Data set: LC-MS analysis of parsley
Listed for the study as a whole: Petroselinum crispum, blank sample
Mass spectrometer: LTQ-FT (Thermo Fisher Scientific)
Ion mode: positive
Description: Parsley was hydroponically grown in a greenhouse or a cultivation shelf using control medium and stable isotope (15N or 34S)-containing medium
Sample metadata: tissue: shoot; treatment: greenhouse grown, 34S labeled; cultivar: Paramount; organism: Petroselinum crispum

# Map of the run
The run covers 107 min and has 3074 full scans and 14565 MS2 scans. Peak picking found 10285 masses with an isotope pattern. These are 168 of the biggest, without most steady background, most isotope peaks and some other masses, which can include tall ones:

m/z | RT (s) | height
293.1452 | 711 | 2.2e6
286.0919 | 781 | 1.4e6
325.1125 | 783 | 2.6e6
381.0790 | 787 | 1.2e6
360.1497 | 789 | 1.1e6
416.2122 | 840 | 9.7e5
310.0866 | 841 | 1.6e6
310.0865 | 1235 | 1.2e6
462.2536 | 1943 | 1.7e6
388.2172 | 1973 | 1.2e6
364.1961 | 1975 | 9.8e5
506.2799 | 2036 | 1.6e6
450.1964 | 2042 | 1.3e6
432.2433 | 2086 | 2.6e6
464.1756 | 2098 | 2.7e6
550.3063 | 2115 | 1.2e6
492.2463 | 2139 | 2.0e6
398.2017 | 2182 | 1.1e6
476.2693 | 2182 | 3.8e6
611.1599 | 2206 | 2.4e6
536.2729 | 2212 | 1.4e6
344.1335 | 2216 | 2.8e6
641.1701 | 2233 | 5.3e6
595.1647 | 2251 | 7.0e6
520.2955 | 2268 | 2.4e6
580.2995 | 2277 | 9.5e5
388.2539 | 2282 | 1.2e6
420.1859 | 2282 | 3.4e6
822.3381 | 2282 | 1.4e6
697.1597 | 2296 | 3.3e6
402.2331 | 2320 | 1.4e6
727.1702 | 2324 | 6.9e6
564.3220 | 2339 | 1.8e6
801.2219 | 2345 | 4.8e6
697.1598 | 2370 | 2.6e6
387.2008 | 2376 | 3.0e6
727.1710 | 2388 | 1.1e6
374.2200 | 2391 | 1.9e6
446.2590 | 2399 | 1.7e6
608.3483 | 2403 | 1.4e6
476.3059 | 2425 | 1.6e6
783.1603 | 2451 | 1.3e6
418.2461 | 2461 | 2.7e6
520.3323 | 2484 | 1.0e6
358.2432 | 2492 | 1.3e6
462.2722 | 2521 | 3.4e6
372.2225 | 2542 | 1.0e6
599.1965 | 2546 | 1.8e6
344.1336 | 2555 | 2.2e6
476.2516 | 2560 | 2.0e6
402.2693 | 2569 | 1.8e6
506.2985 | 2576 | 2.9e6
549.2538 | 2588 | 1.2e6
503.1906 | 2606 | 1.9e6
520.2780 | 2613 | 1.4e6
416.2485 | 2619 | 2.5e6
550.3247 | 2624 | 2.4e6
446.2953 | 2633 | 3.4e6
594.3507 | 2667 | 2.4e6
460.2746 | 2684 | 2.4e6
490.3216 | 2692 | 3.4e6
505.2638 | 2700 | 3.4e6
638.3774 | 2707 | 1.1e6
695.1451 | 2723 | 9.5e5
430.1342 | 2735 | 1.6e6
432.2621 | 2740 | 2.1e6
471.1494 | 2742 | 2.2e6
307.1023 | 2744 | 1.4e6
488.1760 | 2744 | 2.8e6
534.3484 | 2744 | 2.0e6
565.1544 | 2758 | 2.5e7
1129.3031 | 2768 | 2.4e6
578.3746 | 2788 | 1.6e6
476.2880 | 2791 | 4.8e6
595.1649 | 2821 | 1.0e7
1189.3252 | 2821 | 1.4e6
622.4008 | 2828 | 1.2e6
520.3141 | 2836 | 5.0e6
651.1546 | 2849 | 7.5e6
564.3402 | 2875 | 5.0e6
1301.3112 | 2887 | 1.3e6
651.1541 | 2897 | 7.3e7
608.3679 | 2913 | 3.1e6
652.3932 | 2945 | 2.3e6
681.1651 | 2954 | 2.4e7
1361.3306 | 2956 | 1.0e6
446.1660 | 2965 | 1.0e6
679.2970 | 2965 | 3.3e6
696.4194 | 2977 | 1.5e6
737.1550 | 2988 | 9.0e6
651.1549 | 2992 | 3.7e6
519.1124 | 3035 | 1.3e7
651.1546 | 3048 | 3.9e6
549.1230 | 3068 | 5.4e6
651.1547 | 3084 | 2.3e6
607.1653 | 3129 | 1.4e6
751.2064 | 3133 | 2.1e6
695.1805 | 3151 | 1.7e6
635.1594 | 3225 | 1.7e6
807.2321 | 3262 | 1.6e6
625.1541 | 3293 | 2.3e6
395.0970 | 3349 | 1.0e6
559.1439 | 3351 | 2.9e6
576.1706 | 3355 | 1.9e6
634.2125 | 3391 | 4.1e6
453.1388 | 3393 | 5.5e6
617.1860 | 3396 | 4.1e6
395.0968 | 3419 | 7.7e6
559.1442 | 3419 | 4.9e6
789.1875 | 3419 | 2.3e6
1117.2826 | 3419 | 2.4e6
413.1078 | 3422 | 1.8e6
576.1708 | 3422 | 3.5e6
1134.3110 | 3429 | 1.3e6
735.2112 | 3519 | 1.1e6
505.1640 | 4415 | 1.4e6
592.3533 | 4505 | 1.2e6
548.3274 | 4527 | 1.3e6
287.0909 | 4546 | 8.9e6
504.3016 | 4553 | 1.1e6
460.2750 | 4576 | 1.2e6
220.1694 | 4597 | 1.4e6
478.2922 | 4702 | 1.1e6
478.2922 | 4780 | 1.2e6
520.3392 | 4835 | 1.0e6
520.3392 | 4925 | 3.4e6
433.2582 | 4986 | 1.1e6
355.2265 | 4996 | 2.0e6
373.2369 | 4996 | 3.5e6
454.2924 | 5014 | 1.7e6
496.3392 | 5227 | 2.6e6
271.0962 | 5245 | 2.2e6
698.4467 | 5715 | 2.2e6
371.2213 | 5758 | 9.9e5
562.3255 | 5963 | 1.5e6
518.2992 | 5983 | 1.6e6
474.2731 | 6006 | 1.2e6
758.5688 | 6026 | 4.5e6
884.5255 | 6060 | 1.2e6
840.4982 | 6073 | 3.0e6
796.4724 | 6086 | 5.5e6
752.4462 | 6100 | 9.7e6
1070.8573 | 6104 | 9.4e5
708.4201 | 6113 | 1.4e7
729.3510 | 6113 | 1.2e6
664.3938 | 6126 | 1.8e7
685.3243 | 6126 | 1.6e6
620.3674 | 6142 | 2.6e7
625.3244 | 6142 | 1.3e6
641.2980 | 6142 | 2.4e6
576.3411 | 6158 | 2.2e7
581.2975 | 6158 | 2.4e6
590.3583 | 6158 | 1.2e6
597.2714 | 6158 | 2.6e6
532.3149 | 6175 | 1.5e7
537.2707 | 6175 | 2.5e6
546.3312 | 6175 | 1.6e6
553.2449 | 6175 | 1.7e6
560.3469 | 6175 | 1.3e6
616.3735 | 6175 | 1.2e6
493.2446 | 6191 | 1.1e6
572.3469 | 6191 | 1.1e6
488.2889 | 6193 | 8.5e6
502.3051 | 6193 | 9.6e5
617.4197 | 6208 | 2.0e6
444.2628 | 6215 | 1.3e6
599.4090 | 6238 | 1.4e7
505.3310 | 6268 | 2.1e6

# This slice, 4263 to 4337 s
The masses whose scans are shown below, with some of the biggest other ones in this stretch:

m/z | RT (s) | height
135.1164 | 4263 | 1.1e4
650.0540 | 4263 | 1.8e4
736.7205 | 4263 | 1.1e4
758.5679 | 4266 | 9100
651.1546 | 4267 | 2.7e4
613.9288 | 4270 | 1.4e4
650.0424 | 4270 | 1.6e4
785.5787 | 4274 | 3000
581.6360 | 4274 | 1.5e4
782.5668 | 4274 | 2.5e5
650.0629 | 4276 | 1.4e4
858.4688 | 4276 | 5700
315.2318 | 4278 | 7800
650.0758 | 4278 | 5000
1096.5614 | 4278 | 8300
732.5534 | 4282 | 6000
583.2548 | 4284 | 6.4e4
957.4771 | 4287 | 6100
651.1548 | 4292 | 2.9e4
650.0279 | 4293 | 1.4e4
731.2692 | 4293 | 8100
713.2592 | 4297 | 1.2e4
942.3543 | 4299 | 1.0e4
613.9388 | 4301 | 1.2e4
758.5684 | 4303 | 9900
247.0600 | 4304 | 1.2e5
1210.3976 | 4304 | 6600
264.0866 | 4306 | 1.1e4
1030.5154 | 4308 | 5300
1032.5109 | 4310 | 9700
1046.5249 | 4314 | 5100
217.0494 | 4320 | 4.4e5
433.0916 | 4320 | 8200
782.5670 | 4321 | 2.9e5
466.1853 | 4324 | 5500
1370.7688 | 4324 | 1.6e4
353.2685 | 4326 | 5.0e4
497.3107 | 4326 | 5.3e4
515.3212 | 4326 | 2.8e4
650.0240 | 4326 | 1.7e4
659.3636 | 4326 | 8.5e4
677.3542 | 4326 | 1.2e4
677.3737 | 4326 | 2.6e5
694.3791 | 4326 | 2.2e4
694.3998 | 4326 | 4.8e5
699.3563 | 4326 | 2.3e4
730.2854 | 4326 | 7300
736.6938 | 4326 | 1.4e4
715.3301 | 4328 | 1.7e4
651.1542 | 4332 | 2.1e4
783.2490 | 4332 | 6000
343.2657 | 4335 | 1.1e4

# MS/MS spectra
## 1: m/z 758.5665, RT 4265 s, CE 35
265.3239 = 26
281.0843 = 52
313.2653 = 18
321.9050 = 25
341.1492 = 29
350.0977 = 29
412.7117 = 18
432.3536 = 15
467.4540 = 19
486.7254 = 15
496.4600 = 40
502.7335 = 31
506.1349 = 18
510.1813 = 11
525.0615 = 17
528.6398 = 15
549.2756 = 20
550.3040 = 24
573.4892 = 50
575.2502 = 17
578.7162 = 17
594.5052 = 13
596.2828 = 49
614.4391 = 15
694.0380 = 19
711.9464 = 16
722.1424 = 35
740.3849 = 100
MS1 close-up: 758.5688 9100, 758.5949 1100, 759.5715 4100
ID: Tentative composition C42H81NO8P+. A better scan would help confirm this. Much of the strong signal is not assigned to this ion.

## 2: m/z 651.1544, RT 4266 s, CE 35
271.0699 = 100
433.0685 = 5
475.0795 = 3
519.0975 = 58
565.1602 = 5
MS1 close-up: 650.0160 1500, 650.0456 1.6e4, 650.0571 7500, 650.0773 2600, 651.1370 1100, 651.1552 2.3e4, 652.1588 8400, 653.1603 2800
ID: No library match. Formula candidates: C23H32N4O16P+ 0.09.

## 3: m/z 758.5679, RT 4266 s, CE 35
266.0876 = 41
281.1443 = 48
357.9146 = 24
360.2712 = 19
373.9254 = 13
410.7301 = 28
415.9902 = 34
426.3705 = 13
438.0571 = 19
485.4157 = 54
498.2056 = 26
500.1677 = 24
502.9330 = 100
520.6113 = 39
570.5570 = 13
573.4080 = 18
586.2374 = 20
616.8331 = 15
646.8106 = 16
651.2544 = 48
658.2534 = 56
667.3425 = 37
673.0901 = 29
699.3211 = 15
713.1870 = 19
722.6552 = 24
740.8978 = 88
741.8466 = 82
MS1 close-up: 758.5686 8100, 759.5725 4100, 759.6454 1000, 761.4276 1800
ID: Tentative composition C42H81NO8P+. Much of the strong signal is not assigned to this ion.

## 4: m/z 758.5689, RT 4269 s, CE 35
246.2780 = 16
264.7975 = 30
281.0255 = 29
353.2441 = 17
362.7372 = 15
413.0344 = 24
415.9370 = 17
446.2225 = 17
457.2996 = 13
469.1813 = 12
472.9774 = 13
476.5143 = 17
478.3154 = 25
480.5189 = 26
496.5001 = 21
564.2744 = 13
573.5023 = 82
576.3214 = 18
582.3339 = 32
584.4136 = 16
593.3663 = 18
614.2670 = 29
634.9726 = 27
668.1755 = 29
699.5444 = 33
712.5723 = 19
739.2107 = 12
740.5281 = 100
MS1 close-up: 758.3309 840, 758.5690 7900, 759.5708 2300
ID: Tentative composition C42H81NO8P+.

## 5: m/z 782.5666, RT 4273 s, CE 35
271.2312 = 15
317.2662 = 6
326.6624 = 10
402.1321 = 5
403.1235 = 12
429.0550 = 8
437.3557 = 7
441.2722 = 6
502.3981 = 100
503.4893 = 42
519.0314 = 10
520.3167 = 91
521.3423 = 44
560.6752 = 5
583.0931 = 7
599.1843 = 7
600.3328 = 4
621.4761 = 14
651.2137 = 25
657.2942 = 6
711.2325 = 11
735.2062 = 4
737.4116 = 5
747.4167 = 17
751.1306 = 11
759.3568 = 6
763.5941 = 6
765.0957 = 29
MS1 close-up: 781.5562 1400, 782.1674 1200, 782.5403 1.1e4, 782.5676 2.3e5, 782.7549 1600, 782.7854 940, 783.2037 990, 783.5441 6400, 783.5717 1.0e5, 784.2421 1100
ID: Tentatively the lipid PC 34:1 (C42H82NO8P, [M+Na]+).

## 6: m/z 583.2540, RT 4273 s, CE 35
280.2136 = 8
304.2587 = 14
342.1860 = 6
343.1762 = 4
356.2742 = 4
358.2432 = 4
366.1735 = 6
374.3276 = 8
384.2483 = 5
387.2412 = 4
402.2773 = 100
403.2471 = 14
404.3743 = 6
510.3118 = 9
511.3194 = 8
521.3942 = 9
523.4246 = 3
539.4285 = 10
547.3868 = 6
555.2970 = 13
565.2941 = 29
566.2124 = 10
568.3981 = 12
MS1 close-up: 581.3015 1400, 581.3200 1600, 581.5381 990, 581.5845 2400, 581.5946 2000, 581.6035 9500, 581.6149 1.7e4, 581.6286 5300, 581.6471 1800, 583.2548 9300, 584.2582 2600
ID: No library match. Formula candidates: C27H44N4O4PS2+ 0.21.

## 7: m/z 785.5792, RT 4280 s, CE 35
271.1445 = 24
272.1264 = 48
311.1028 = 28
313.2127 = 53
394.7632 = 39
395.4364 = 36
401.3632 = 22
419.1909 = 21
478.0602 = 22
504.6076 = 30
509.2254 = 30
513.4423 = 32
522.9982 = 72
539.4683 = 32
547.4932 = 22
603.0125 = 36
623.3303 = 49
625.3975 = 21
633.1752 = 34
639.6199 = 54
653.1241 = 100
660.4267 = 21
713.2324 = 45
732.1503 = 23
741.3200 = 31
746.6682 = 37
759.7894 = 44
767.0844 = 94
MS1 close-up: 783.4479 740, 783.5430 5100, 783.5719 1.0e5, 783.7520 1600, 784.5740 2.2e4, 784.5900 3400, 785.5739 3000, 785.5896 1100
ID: Tentative composition C43H82N2O8P+. Much of the strong signal is not assigned to this ion.

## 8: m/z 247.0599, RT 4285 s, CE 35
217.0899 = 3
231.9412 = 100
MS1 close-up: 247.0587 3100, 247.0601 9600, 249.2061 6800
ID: Ion formula C13H11O5+; adduct and structure open. A better scan would help confirm this. Much of the strong signal is not assigned to this ion.

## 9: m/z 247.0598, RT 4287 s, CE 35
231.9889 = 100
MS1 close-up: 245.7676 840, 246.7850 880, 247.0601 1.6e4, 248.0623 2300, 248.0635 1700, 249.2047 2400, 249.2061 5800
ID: Ion formula C13H11O5+; adduct and structure open. A better scan would help confirm this. Much of the strong signal is not assigned to this ion.

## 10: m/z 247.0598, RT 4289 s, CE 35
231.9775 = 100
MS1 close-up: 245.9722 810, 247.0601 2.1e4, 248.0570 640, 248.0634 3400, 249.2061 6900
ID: Ion formula C13H11O5+; adduct and structure open. A better scan would help confirm this. Much of the strong signal is not assigned to this ion.

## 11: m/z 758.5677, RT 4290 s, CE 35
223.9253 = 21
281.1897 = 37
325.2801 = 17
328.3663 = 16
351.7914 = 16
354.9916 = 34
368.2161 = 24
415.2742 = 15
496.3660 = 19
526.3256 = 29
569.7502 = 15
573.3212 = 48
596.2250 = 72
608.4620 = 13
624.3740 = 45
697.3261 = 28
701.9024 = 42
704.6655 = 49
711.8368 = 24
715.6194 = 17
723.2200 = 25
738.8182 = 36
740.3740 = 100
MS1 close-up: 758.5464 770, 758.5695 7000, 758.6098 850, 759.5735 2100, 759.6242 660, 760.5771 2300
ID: Tentative composition C42H81NO8P+. Much of the strong signal is not assigned to this ion.

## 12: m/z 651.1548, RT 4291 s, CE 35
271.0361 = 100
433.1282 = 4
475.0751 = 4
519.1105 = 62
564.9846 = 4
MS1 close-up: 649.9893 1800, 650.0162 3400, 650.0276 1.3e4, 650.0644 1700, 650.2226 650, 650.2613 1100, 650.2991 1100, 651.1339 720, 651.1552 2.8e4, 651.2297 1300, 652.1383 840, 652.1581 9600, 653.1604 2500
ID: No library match. Formula candidates: C21H37N2O17P2+ 0.09.

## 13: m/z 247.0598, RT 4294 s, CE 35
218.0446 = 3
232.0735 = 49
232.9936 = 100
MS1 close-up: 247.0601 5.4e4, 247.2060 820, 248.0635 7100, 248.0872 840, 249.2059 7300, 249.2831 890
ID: Ion formula C13H11O5+; adduct and structure open. A better scan would help confirm this. Much of the strong signal is not assigned to this ion.

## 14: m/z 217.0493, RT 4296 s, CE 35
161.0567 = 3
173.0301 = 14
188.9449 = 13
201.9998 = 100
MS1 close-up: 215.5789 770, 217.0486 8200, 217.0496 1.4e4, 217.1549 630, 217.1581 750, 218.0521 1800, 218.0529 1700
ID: Tentative composition C12H9O4+. Much of the strong signal is not assigned to this ion.

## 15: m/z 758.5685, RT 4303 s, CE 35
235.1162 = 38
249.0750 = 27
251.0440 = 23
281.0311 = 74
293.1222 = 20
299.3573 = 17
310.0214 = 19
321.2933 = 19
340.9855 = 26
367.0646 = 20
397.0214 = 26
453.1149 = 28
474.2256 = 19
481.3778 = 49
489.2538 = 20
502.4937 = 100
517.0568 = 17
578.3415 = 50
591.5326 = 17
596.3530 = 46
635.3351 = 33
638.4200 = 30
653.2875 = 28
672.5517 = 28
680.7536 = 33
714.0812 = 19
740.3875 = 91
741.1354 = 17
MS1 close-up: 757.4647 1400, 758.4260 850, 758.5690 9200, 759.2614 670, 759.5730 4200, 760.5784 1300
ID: Tentative composition C42H81NO8P+. A better scan would help confirm this.

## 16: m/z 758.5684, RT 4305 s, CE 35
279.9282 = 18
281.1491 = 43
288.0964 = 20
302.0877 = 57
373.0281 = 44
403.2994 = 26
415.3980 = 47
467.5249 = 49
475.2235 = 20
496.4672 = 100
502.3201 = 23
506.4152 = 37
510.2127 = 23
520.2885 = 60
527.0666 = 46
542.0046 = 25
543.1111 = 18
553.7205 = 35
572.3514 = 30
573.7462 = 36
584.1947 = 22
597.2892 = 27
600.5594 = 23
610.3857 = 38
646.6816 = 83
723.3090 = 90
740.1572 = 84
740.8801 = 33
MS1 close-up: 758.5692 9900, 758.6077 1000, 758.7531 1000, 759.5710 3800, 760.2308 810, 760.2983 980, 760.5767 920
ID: Tentative composition C42H81NO8P+. Much of the strong signal is not assigned to this ion.

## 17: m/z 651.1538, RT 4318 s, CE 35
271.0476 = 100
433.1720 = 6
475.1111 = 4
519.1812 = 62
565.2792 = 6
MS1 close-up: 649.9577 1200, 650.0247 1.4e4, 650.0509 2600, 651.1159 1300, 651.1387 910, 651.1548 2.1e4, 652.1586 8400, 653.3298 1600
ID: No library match. Formula candidates: C23H32N4O16P+ 0.14.

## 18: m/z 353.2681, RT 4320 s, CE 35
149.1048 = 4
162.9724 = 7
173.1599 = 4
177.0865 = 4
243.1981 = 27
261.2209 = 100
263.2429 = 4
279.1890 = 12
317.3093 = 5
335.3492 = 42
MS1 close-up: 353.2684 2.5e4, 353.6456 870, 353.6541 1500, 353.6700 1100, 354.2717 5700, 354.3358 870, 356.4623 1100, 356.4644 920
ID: Tentative composition C21H37O4+. Confidence 0.69.
Fragment ions:
- 261.2209 = C18H29O+ loss of C3H8O3

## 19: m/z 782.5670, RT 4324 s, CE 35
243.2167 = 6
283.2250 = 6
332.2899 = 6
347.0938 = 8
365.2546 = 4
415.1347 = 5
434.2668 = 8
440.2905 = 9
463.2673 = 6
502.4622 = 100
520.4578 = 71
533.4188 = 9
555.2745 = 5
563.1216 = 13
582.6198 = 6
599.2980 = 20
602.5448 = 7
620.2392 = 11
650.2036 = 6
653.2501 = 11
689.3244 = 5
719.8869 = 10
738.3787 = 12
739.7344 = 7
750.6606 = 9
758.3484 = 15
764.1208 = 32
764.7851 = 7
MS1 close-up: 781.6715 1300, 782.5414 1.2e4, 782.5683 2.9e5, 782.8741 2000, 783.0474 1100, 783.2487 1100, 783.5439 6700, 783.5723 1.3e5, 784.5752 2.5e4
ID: Tentative composition C42H82NNaO8P+.

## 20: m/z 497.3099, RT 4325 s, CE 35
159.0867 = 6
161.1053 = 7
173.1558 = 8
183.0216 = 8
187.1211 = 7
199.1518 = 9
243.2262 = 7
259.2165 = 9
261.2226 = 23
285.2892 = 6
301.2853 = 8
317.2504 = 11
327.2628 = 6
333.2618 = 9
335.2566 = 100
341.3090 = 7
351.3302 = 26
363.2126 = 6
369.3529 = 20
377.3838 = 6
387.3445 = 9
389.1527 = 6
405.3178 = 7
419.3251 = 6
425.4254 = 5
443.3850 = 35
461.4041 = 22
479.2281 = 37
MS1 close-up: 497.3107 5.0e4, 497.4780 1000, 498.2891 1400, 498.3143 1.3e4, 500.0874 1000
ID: Tentative composition C27H45O8+. Much of the strong signal is not assigned to this ion.

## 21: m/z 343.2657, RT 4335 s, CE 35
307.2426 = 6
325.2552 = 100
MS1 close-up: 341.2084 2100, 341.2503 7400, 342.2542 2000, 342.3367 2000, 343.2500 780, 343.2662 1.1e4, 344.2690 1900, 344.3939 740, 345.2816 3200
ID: Tentative composition C20H39O2S+. Confidence 0.80.
Fragment ions:
- 325.2552 = C20H37OS+ loss of H2O

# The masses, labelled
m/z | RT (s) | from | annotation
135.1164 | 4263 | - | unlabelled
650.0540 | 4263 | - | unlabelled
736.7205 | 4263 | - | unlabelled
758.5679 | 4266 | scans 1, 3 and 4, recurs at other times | tentatively C42H81NO8P+ (the spectrum may be mixed) (perhaps background, or a peak's tail)
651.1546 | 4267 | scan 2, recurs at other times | unlabelled (perhaps background, or a peak's tail)
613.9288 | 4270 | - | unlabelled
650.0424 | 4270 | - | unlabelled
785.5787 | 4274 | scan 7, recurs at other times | tentatively C43H82N2O8P+ (the spectrum may be mixed) (perhaps background, or a peak's tail)
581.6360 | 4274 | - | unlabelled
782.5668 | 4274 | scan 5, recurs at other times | tentatively PC 34:1, C42H82NO8P [M+Na]+ (perhaps background, or a peak's tail)
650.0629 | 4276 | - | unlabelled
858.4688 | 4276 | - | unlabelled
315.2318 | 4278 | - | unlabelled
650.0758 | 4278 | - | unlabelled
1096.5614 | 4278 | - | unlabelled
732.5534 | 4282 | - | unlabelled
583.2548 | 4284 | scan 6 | unlabelled
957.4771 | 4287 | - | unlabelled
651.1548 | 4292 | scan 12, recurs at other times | unlabelled (perhaps background, or a peak's tail)
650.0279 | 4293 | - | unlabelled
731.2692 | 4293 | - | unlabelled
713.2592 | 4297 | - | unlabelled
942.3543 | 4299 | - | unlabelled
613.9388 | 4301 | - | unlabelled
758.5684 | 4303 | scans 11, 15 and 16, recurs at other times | tentatively C42H81NO8P+ (the spectrum may be mixed) (perhaps background, or a peak's tail)
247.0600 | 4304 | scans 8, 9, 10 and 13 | probably C13H11O5+ (the spectrum may be mixed)
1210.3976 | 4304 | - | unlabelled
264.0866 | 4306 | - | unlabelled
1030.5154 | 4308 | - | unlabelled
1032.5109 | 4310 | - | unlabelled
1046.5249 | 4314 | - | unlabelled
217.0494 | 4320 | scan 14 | tentatively C12H9O4+ (the spectrum may be mixed)
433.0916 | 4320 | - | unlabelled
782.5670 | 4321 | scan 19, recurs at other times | tentatively C42H82NNaO8P+ (perhaps background, or a peak's tail)
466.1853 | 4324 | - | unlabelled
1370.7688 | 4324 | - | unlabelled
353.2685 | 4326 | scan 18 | tentatively C21H37O4+
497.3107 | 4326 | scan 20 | tentatively C27H45O8+ (the spectrum may be mixed)
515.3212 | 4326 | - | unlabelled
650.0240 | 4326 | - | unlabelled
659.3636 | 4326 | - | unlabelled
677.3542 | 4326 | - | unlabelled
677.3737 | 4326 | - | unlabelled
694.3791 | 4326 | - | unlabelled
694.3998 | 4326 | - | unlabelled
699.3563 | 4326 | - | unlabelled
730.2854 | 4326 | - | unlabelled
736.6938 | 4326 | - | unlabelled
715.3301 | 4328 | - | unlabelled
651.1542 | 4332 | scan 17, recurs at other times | unlabelled (perhaps background, or a peak's tail)
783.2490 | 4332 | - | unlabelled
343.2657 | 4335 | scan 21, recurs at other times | tentatively C20H39O2S+ (perhaps background, or a peak's tail)